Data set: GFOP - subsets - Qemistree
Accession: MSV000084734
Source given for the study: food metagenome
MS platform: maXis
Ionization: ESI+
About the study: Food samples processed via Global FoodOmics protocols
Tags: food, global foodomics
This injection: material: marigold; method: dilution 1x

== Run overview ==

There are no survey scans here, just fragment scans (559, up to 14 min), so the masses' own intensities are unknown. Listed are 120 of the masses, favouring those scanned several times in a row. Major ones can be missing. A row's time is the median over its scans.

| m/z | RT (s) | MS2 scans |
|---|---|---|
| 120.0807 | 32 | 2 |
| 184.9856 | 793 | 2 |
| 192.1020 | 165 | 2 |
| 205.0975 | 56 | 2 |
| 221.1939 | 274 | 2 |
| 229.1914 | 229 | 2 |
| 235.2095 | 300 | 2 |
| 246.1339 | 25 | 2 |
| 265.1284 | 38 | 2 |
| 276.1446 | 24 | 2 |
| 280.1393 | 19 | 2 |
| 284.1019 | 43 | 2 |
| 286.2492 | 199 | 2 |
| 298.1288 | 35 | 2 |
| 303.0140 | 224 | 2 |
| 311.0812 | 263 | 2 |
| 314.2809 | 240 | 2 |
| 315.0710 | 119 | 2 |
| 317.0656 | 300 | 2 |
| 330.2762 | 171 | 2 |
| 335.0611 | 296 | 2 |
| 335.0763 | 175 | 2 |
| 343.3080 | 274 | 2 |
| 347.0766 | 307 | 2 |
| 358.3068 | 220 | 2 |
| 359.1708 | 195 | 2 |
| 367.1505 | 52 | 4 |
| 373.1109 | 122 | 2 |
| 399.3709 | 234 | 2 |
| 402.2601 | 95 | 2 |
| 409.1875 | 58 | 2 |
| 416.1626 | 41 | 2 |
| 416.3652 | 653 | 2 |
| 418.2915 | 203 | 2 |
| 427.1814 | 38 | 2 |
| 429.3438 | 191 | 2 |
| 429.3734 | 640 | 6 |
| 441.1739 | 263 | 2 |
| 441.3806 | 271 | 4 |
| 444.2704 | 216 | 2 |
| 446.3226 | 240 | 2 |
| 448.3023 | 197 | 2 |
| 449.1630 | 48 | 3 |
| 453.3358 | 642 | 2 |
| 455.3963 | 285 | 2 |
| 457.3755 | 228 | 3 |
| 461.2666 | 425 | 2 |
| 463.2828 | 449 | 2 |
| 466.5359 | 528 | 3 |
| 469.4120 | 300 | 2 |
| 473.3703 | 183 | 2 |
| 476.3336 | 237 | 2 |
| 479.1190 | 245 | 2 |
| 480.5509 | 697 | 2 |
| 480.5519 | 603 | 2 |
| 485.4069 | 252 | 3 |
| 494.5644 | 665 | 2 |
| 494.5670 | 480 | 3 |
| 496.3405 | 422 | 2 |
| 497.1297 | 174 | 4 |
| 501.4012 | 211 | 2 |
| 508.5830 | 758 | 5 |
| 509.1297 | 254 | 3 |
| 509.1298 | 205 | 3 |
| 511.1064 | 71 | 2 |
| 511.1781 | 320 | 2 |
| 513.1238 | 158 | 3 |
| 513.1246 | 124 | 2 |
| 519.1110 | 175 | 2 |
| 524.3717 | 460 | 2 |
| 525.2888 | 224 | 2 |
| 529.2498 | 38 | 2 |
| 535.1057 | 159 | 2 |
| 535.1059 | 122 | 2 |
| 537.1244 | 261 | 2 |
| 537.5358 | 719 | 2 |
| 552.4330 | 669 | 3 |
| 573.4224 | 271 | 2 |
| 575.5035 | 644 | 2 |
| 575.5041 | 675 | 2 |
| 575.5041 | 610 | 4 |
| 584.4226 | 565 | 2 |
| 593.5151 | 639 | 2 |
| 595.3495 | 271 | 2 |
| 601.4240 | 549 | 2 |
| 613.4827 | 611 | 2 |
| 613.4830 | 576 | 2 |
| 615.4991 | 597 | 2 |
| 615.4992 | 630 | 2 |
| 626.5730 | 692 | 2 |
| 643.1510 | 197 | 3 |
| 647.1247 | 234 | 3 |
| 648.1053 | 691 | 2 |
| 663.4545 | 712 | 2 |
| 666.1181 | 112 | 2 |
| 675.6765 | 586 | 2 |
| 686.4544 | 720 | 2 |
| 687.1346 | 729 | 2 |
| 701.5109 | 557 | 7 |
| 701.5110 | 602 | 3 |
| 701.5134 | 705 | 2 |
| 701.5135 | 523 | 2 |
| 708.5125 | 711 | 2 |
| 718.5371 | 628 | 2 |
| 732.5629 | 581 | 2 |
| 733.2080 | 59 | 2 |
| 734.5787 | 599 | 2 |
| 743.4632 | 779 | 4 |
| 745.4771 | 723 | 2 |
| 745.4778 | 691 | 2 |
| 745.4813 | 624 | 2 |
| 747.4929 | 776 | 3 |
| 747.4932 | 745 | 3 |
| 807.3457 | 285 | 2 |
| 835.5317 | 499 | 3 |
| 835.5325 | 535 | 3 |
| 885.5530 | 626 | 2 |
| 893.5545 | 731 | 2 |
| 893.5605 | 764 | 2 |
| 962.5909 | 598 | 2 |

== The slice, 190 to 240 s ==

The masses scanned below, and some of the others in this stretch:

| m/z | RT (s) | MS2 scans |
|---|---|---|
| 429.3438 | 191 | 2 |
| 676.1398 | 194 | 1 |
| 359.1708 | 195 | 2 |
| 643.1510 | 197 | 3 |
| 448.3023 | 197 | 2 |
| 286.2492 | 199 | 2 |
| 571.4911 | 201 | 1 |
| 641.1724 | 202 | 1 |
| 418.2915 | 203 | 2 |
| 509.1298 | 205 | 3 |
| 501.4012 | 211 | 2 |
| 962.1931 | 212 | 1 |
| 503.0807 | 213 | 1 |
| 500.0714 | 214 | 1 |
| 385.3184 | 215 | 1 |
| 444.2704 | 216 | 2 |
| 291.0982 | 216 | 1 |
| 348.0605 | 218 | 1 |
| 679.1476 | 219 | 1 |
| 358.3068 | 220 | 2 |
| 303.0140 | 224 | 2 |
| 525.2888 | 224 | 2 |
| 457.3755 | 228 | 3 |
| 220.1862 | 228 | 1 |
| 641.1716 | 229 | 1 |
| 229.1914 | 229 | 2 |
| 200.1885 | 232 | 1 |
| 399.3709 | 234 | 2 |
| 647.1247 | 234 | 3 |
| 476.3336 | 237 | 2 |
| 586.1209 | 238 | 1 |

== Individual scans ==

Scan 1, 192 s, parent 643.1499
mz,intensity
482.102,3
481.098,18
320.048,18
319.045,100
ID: C27H30O18, [M+H]+: O=c1c(OC2OC(CO)C(O)C(O)C2O)c(-c2cc(O)c(O)c(OC3OC(CO)C(O)C(O)C3O)c2)oc2cc(O)cc(O)c12 or an isomer (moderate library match).
Peak assignments: 481.098 C21H21O13+ loss of C6H10O5; 319.045 C15H11O8+

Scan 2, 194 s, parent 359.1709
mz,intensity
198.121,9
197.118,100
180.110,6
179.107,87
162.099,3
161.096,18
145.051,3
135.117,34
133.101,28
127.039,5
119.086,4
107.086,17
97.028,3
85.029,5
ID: C17H27O8+; most likely C17H26O8 as [M+H]+. No structure assigned. Confidence 0.99.
Peak assignments: 197.118 C11H17O3+ loss of C6H10O5; 179.107 C11H15O2+ loss of C6H12O6; 161.096 C11H13O+ loss of C6H14O7; 135.117 C10H15+; 133.101 C10H13+; 127.039 C6H7O3+; 107.086 C8H11+; 85.029 C4H5O2+
Structure candidates for C17H26O8 [M+H]+, most likely first: CC1(C)CC(OC2OC(CO)C(O)C(O)C2O)CC2(C)OC(=O)C=C12: 0.49; other: 0.51

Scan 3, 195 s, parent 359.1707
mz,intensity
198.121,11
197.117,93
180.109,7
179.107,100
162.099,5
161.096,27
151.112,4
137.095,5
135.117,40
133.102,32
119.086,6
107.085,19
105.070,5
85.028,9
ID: Tentatively CC1(C)CC(OC2OC(CO)C(O)C(O)C2O)CC2(C)OC(=O)C=C12 or a related isomer (C17H26O8, [M+H]+). Confidence 0.60.
Peak assignments: 197.117 C11H17O3+ loss of C6H10O5; 179.107 C11H15O2+ loss of C6H12O6; 161.096 C11H13O+ loss of C6H14O7; 151.112 C10H15O+; 137.095 C9H13O+; 135.117 C10H15+; 133.102 C10H13+; 119.086 C9H11+; 107.085 C8H11+; 105.070 C8H9+; 85.028 C4H5O2+

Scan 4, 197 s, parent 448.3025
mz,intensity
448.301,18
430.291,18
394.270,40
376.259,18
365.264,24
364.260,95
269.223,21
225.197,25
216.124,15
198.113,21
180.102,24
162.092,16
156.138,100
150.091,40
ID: C21H42N3O7+; most likely C21H41N3O7 as [M+H]+. No structure assigned. Confidence 0.84.
Peak assignments: 448.301 C21H42N3O7+ (precursor); 430.291 C21H40N3O6+ loss of H2O; 394.270 C21H36N3O4+ loss of 3 H2O; 376.259 C21H34N3O3+; 364.260 C20H34N3O3+; 269.223 C15H29N2O2+ loss of C6H13NO5; 225.197 C13H25N2O+; 216.124 C10H18NO4+; 198.113 C10H16NO3+; 180.102 C10H14NO2+; 162.092 C10H12NO+; 156.138 C9H18NO+; 150.091 C9H12NO+

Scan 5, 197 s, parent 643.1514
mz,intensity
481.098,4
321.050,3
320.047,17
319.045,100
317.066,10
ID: [M+H]+ of C27H30O18: Myricetin 3,3'-digalactoside, O=c1c(OC2OC(CO)C(O)C(O)C2O)c(-c2cc(O)c(O)c(OC3OC(CO)C(O)C(O)C3O)c2)oc2cc(O)cc(O)c12, or an isomer much like it. Confidence 0.93.
Peak assignments: 319.045 C15H11O8+; 317.066 C16H13O7+

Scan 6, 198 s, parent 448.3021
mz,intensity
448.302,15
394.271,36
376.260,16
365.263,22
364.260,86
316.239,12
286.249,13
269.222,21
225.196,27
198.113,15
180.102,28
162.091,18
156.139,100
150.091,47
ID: C21H42N3O7+; most likely C21H41N3O7 as [M+H]+. No structure assigned. Confidence 0.84.
Peak assignments: 448.302 C21H42N3O7+ (precursor); 376.260 C21H34N3O3+; 364.260 C20H34N3O3+; 316.239 C19H30N3O+; 286.249 C15H32N3O2+ loss of C6H10O5; 269.222 C15H29N2O2+ loss of C6H13NO5; 225.196 C13H25N2O+; 198.113 C10H16NO3+; 180.102 C10H14NO2+; 162.091 C10H12NO+; 156.139 C9H18NO+; 150.091 C9H12NO+

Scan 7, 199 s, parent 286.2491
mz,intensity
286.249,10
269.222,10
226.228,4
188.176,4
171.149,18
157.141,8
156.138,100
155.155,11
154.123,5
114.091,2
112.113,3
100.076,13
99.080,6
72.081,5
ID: Composition C15H32N3O2+; not identified further. Confidence 1.00.
Peak assignments: 286.249 C15H32N3O2+ (precursor); 269.222 C15H29N2O2+ loss of NH3; 188.176 C9H22N3O+ loss of C6H10O; 171.149 C9H19N2O+ loss of C6H13NO; 156.138 C9H18NO+ loss of C6H14N2O; 155.155 C9H19N2+ loss of C6H13NO2; 154.123 C9H16NO+ loss of C6H16N2O; 100.076 C5H10NO+ loss of C10H22N2O; 99.080 C6H11O+ loss of C9H21N3O; 72.081 C4H10N+

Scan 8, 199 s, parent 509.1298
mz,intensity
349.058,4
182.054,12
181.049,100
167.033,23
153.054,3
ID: Composition C23H25O13+; not identified further. Confidence 0.99.
Peak assignments: 181.049 C9H9O4+; 167.033 C8H7O4+
Structure candidates for C23H24O13 [M+H]+, most likely first: COc1cc(C(=O)OCC2OC3c4c(cc(O)c(OC)c4O)C(=O)OC3C(O)C2O)cc(OC)c1O: 0.19; other: 0.81

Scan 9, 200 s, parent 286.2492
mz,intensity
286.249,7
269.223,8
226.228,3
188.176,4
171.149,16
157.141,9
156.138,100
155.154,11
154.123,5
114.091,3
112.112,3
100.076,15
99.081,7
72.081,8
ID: Composition C15H32N3O2+; not identified further. Confidence 1.00.
Peak assignments: 286.249 C15H32N3O2+ (precursor); 269.223 C15H29N2O2+ loss of NH3; 171.149 C9H19N2O+ loss of C6H13NO; 156.138 C9H18NO+ loss of C6H14N2O; 155.154 C9H19N2+ loss of C6H13NO2; 154.123 C9H16NO+ loss of C6H16N2O; 100.076 C5H10NO+ loss of C10H22N2O; 99.081 C6H11O+ loss of C9H21N3O; 72.081 C4H10N+

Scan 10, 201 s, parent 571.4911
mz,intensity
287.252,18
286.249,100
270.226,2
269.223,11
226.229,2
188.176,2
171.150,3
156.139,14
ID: C30H63N6O4+; most likely C15H31N3O2 as [2M+H]+. No structure assigned. This ion alone may not settle the call. Confidence 0.78.
Peak assignments: 286.249 C15H32N3O2+; 269.223 C15H29N2O2+; 156.139 C9H18NO+

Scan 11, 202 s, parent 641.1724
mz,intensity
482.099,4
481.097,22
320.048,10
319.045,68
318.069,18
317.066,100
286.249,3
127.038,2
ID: [M+H]+ of C28H32O17; probably Isorhamnetin-3,7-di-O-glucoside, COc1cc(-c2oc3cc(OC4OC(CO)C(O)C(O)C4O)cc(O)c3c(=O)c2OC2OC(CO)C(O)C(O)C2O)ccc1O or a near isomer. Confidence 0.85. Class: Flavonoids.
Peak assignments: 481.097 C21H21O13+ loss of C7H12O4; 319.045 C15H11O8+; 317.066 C16H13O7+
Structure candidates for C28H32O17 [M+H]+, most likely first: Isorhamnetin-3,7-di-O-glucoside, COc1cc(-c2oc3cc(OC4OC(CO)C(O)C(O)C4O)cc(O)c3c(=O)c2OC2OC(CO)C(O)C(O)C2O)ccc1O: 0.13; Isorhamnetin 3-gentiobioside, COc1cc(-c2oc3cc(O)cc(O)c3c(=O)c2OC2OC(COC3OC(CO)C(O)C(O)C3O)C(O)C(O)C2O)ccc1O: 0.07; COc1cc(-c2oc3cc(O)cc(O)c3c(=O)c2OC2OC(CO)C(O)C(O)C2O)ccc1OC1OC(CO)C(O)C(O)C1O: 0.05; other: 0.75

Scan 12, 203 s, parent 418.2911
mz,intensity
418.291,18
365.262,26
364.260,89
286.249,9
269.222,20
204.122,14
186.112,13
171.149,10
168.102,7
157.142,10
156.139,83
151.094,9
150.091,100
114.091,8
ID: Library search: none. Ranked ion formulas (unconfirmed): C20H40N3O6+, score 0.81. The first would be C20H39N3O6 as [M+H]+. If C20H40N3O6+: fragment formulas: 364.260 C20H34N3O3+, 286.249 C15H32N3O2+, 269.222 C15H29N2O2+, 204.122 C9H18NO4+, 186.112 C9H16NO3+, 171.149 C9H19N2O+, 168.102 C9H14NO2+, 156.139 C9H18NO+, 150.091 C9H12NO+, 114.091 C6H12NO+. Mass differences fit 3 H2O to 364.260.

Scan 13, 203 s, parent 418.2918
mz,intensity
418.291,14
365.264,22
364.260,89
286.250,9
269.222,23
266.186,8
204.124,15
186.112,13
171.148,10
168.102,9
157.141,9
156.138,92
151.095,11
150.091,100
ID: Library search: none. Ranked ion formulas (unconfirmed): C20H40N3O6+, score 0.84. The first would be C20H39N3O6 as [M+H]+. If C20H40N3O6+: fragments: 364.260 C20H34N3O3+, 269.222 C15H29N2O2+, 204.124 C9H18NO4+, 186.112 C9H16NO3+, 171.148 C9H19N2O+, 168.102 C9H14NO2+, 156.138 C9H18NO+, 150.091 C9H12NO+. Mass differences fit 3 H2O to 364.260.

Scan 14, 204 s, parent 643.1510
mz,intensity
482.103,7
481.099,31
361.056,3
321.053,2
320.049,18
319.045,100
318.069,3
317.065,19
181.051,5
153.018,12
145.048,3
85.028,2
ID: [M+H]+ of C27H30O18: Myricetin 3,3'-digalactoside, O=c1c(OC2OC(CO)C(O)C(O)C2O)c(-c2cc(O)c(O)c(OC3OC(CO)C(O)C(O)C3O)c2)oc2cc(O)cc(O)c12, or an isomer much like it. Confidence 0.91. Class: Flavonoids.
Peak assignments: 319.045 C15H11O8+; 317.065 C16H13O7+; 153.018 C7H5O4+

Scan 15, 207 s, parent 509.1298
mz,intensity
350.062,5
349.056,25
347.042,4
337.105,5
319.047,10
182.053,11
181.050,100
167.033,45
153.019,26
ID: Composition C23H25O13+; not identified further. Confidence 0.99.
Peak assignments: 181.050 C9H9O4+; 167.033 C8H7O4+
Structure candidates for C23H24O13 [M+H]+, most likely first: COc1cc(C(=O)OCC2OC3c4c(cc(O)c(OC)c4O)C(=O)OC3C(O)C2O)cc(OC)c1O: 0.19; other: 0.81

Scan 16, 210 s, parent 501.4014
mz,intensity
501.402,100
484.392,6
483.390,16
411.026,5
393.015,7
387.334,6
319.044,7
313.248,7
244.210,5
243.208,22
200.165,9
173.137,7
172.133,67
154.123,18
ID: Best ion formula, uncertain: C26H53N4O5+. Confidence 0.57.
Peak assignments: 501.402 C26H53N4O5+ (precursor); 483.390 C26H51N4O4+ loss of H2O; 313.248 C17H33N2O3+ loss of C9H20N2O2; 200.165 C11H22NO2+; 172.133 C9H18NO2+; 154.123 C9H16NO+

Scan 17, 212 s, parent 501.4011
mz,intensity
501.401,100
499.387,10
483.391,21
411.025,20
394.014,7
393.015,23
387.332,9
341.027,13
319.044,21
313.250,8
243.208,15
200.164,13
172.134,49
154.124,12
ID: Best ion formula, uncertain: C26H53N4O5+.

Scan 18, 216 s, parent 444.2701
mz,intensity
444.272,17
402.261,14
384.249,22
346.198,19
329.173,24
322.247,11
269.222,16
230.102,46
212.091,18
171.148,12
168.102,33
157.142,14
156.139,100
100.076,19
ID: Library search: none. No confident formula. Mass differences fit C2H4O2 to 384.249. Small ions: 100.076 C5H10NO+.

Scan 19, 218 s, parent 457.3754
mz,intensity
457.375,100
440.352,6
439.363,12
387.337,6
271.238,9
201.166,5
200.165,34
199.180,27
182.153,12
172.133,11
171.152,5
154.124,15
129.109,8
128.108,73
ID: C24H49N4O4+; most likely C24H48N4O4 as [M+H]+. No structure assigned. A better scan would help confirm this. Confidence 0.88.
Peak assignments: 439.363 C24H47N4O3+ loss of H2O; 271.238 C15H31N2O2+ loss of C9H18N2O2; 200.165 C11H22NO2+; 199.180 C11H23N2O+; 182.153 C11H20NO+; 172.133 C9H18NO2+; 128.108 C7H14NO+

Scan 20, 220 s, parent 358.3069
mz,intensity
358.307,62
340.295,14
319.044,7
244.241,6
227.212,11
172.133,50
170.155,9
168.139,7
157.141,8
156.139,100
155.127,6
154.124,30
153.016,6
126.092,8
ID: C19H40N3O3+; most likely C19H39N3O3 as [M+H]+. No structure assigned. Confidence 0.86.
Peak assignments: 358.307 C19H40N3O3+ (precursor); 340.295 C19H38N3O2+ loss of H2O; 227.212 C13H27N2O+ loss of C6H13NO2; 172.133 C9H18NO2+ loss of C10H22N2O; 168.139 C10H18NO+ loss of C9H22N2O2; 156.139 C9H18NO+; 154.124 C9H16NO+; 126.092 C7H12NO+

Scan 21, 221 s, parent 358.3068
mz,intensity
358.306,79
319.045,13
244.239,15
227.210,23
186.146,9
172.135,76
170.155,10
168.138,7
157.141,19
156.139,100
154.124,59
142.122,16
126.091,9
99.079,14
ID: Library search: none. No confident formula. Small ions: 168.138 C10H18NO+, 126.091 C7H12NO+.

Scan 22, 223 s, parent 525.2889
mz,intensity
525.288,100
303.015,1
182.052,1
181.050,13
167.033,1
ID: [M+Na]+ of C22H46O12, probably undecaethylene glycol, OCCOCCOCCOCCOCCOCCOCCOCCOCCOCCOCCO. This ion alone may not settle the call. Confidence 0.77.
Peak assignments: 525.288 C22H46NaO12+ (precursor); 181.050 C9H9O4+; 167.033 C8H7O4+

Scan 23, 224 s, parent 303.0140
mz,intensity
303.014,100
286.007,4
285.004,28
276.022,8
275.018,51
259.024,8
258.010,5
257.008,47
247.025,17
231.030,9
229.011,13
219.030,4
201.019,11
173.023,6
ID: Neutral formula C14H6O8 ([M+H]+); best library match Ellagic acid, SMILES O=c1oc2c(O)c(O)cc3c(=O)oc4c(O)c(O)cc1c4c23.
Peak assignments: 303.014 C14H7O8+ (precursor); 275.018 C13H7O7+ loss of CO; 259.024 C13H7O6+ loss of CO2; 219.030 C11H7O5+ loss of C3O3

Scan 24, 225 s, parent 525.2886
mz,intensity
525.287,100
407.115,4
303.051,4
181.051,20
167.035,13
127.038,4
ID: Best ion formula, uncertain: C22H46NaO12+. This ion alone may not settle the call.

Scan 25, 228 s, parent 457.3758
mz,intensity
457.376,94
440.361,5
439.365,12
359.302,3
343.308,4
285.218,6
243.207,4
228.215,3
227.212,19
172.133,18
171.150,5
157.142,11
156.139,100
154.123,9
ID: C24H49N4O4+; most likely C24H48N4O4 as [M+H]+. No structure assigned. Confidence 0.94.
Peak assignments: 457.376 C24H49N4O4+ (precursor); 439.365 C24H47N4O3+ loss of H2O; 285.218 C15H29N2O3+ loss of C9H20N2O; 227.212 C13H27N2O+; 172.133 C9H18NO2+; 171.150 C9H19N2O+; 156.139 C9H18NO+; 154.123 C9H16NO+

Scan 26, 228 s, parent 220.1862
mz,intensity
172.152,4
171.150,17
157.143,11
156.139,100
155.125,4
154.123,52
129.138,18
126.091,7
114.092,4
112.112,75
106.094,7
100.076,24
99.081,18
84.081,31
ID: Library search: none. No confident formula.

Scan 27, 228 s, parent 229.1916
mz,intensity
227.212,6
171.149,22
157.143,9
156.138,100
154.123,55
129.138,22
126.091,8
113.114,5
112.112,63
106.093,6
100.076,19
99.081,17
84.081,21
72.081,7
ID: C12H25N2O2+; most likely C12H24N2O2 as [M+H]+. No structure assigned. Confidence 0.88.
Peak assignments: 171.149 C9H19N2O+ loss of C3H6O; 156.138 C9H18NO+ loss of C3H7NO; 154.123 C9H16NO+ loss of C3H9NO; 129.138 C7H17N2+ loss of C5H8O2; 126.091 C7H12NO+ loss of C5H13NO; 112.112 C7H14N+ loss of C5H11NO2; 100.076 C5H10NO+ loss of C7H15NO; 99.081 C6H11O+ loss of C6H14N2O; 84.081 C5H10N+ loss of C7H15NO2; 72.081 C4H10N+ loss of C8H15NO2

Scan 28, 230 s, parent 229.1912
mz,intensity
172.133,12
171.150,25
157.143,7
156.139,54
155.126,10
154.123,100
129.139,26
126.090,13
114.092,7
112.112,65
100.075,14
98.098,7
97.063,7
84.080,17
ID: C12H25N2O2+; most likely C12H24N2O2 as [M+H]+. No structure assigned. Confidence 0.89.
Peak assignments: 172.133 C9H18NO2+ loss of C3H7N; 171.150 C9H19N2O+ loss of C3H6O; 156.139 C9H18NO+ loss of C3H7NO; 154.123 C9H16NO+ loss of C3H9NO; 129.139 C7H17N2+ loss of C5H8O2; 112.112 C7H14N+ loss of C5H11NO2; 100.075 C5H10NO+ loss of C7H15NO; 84.080 C5H10N+ loss of C7H15NO2

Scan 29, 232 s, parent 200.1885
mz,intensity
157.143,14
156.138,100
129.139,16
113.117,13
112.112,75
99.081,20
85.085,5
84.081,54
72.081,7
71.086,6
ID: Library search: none. No confident formula. Small ions: 156.138 C9H18NO+, 129.139 C7H17N2+.

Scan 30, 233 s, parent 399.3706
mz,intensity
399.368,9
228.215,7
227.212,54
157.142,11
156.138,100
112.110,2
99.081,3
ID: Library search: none. Ranked ion formulas (unconfirmed): C22H47N4O2+, score 0.09. Small ions: 156.138 C9H18NO+.

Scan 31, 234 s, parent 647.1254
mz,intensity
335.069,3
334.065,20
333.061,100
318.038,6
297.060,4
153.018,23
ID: Composition C29H27O17+; not identified further. Confidence 1.00.
Peak assignments: 333.061 C16H13O8+; 153.018 C7H5O4+

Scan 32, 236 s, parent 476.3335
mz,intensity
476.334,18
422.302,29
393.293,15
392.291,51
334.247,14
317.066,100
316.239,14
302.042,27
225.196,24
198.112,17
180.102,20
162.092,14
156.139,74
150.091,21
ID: Best ion formula, uncertain: C23H46N3O7+. Confidence 0.69.
Peak assignments: 476.334 C23H46N3O7+ (precursor); 422.302 C23H40N3O4+ loss of 3 H2O; 392.291 C22H38N3O3+; 316.239 C21H32O2+•; 225.196 C13H25N2O+; 198.112 C10H16NO3+; 180.102 C10H14NO2+; 162.092 C10H12NO+; 156.139 C9H18NO+; 150.091 C9H12NO+

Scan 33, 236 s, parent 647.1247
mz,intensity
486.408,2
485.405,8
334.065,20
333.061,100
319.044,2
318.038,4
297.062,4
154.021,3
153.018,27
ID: C29H27O17+; most likely C29H26O17 as [M+H]+. No structure assigned. Confidence 0.97.
Peak assignments: 333.061 C16H13O8+; 153.018 C7H5O4+

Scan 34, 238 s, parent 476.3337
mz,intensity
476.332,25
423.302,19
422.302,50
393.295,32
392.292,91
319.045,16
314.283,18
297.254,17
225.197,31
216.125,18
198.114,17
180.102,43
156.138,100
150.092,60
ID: Best ion formula, uncertain: C23H46N3O7+. Confidence 0.69.
Peak assignments: 476.332 C23H46N3O7+ (precursor); 422.302 C23H40N3O4+ loss of 3 H2O; 392.292 C22H38N3O3+; 297.254 C17H33N2O2+ loss of C6H13NO5; 198.114 C13H14N2+•; 180.102 C10H14NO2+; 156.138 C9H18NO+; 150.092 C9H12NO+

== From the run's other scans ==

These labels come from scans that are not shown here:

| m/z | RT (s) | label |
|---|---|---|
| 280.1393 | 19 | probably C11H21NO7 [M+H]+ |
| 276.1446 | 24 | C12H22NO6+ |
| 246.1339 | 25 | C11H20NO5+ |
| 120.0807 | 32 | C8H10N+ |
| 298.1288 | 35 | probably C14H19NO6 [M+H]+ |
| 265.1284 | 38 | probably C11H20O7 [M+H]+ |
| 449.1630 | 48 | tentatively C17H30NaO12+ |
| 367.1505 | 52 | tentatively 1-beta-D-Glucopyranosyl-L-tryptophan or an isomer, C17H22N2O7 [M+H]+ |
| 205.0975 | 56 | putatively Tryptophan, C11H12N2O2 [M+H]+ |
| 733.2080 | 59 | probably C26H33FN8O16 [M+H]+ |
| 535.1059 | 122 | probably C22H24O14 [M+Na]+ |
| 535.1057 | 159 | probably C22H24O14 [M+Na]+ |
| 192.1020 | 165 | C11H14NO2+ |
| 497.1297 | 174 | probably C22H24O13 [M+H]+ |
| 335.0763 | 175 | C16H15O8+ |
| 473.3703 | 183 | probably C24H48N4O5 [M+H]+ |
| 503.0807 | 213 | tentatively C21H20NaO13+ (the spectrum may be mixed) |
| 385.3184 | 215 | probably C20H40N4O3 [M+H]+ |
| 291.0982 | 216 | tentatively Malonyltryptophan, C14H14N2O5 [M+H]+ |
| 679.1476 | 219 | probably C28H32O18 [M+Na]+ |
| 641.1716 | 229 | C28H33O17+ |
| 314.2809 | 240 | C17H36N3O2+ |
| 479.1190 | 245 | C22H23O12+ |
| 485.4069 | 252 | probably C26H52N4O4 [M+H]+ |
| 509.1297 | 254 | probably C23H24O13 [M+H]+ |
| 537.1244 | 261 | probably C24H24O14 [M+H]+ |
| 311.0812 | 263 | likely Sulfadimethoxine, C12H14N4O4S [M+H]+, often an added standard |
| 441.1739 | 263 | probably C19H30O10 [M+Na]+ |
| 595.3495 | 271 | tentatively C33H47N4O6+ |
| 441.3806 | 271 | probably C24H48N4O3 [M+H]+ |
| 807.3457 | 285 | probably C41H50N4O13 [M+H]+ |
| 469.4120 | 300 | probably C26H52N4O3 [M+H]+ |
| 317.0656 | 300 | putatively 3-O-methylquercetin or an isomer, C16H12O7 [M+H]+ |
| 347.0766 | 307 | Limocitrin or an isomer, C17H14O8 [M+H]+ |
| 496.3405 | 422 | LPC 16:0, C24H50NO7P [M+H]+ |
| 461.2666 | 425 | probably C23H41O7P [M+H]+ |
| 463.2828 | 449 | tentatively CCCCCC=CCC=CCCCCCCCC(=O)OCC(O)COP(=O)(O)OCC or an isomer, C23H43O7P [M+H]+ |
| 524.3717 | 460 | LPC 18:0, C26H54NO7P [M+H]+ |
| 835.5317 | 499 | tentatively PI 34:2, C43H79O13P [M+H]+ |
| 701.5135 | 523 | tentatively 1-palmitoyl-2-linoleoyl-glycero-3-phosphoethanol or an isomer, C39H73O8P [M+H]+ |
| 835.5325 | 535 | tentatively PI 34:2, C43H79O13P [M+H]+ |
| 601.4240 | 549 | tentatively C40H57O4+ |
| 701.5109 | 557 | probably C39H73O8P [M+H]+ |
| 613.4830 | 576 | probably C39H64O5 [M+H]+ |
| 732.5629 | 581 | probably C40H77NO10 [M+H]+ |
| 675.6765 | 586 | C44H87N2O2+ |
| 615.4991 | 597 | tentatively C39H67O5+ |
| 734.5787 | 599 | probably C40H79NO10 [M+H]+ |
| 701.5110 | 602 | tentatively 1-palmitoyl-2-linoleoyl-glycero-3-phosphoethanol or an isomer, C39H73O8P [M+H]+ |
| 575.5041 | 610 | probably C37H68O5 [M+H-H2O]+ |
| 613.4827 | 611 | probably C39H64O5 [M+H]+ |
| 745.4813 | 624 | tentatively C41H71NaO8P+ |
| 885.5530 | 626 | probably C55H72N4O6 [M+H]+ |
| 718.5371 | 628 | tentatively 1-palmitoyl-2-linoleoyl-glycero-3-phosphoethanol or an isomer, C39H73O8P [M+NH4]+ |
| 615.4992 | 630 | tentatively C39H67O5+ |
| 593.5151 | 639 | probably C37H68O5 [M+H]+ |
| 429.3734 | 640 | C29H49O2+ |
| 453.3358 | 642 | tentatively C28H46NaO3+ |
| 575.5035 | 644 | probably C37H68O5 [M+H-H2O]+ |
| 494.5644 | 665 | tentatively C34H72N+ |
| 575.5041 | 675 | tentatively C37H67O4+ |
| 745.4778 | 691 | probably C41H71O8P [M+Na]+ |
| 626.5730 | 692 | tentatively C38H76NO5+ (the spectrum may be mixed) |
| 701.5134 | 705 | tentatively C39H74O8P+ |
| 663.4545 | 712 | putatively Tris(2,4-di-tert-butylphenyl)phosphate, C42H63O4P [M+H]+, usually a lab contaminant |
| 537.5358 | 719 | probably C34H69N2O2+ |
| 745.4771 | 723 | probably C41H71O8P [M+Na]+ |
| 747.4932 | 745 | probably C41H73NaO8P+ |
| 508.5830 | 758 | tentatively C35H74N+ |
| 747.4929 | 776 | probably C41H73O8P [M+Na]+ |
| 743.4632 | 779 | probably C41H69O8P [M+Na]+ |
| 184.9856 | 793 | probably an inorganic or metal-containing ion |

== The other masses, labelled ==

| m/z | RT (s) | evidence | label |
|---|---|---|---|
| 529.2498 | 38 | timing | probably [2M+H]+ of the molecule that gives 265.1284 (C11H20O7) |
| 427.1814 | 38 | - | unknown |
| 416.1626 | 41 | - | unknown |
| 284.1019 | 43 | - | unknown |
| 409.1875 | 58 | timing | probably [2M+H]+ of the molecule that gives 205.0975 (putatively Tryptophan) |
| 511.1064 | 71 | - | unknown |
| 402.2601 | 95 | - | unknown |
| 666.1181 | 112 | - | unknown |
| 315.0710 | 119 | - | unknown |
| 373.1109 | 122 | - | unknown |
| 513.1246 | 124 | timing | probably [M+H]+ of the molecule that gives 535.1059 (C22H24O14) |
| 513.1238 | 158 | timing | probably [M+H]+ of the molecule that gives 535.1057 (C22H24O14) |
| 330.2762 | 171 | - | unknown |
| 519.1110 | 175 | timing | probably [M+Na]+ of the molecule that gives 497.1297 (C22H24O13) |
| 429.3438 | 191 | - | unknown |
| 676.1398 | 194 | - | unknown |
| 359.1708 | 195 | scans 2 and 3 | tentatively CC1(C)CC(OC2OC(CO)C(O)C(O)C2O)CC2(C)OC(=O)C=C12 or an isomer, C17H26O8 [M+H]+ |
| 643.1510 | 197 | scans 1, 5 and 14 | Myricetin 3,3'-digalactoside or an isomer, C27H30O18 [M+H]+ |
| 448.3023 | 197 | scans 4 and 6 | probably C21H41N3O7 [M+H]+ |
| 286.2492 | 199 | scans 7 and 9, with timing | probably [M+H]+ of the molecule that gives 571.4911 (C15H31N3O2) |
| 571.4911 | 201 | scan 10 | probably C15H31N3O2 [2M+H]+ |
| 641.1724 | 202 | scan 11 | likely Isorhamnetin-3,7-di-O-glucoside or an isomer, C28H32O17 [M+H]+ |
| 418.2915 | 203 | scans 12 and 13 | unknown |
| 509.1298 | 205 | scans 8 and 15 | C23H25O13+ |
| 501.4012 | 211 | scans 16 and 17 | tentatively C26H53N4O5+ |
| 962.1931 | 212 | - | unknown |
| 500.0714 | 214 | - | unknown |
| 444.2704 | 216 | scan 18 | unknown |
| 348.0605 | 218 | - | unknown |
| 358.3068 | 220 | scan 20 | probably C19H39N3O3 [M+H]+ |
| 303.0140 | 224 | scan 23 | putatively Ellagic acid, C14H6O8 [M+H]+ |
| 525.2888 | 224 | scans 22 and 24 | likely undecaethylene glycol, C22H46O12 [M+Na]+, usually a lab contaminant |
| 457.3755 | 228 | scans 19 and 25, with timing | probably [2M+H]+ of the molecule that gives 229.1914 (C12H24N2O2) |
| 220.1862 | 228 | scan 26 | unknown |
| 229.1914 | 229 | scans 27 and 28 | probably C12H24N2O2 [M+H]+ |
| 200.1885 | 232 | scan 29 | unknown |
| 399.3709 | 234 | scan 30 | unknown |
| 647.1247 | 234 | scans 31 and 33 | probably C29H26O17 [M+H]+ |
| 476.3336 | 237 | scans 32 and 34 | tentatively C23H46N3O7+ |
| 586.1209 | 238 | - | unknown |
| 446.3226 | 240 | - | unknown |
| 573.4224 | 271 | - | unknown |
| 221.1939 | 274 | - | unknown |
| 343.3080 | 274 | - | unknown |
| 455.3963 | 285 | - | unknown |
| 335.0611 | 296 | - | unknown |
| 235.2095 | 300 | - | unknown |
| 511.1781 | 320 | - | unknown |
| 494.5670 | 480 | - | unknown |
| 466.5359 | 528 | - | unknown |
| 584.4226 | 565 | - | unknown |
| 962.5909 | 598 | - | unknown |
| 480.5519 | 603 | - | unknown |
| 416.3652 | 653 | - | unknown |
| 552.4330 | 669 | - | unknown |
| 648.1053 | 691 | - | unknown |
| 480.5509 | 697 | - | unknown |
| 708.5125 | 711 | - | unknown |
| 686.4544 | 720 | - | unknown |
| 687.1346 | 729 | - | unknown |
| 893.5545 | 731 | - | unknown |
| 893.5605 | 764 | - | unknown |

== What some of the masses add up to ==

- At 38 s, 2 masses probably come from one molecule, C11H20O7: 265.1284 [M+H]+ and 529.2498 [2M+H]+.
- At 56 s, 2 masses probably come from one molecule, putatively Tryptophan (C11H12N2O2): 205.0975 [M+H]+ and 409.1875 [2M+H]+.
- At 122 s, 2 masses probably come from one molecule, C22H24O14: 535.1059 [M+Na]+ and 513.1246 [M+H]+.
- At 159 s, 2 masses probably come from one molecule, C22H24O14: 535.1057 [M+Na]+ and 513.1238 [M+H]+.
- At 174 s, 2 masses probably come from one molecule, C22H24O13: 497.1297 [M+H]+ and 519.1110 [M+Na]+.
- At 201 s, 2 masses probably come from one molecule, C15H31N3O2: 571.4911 [2M+H]+ and 286.2492 [M+H]+.
- At 229 s, 2 masses probably come from one molecule, C12H24N2O2: 229.1914 [M+H]+ and 457.3755 [2M+H]+.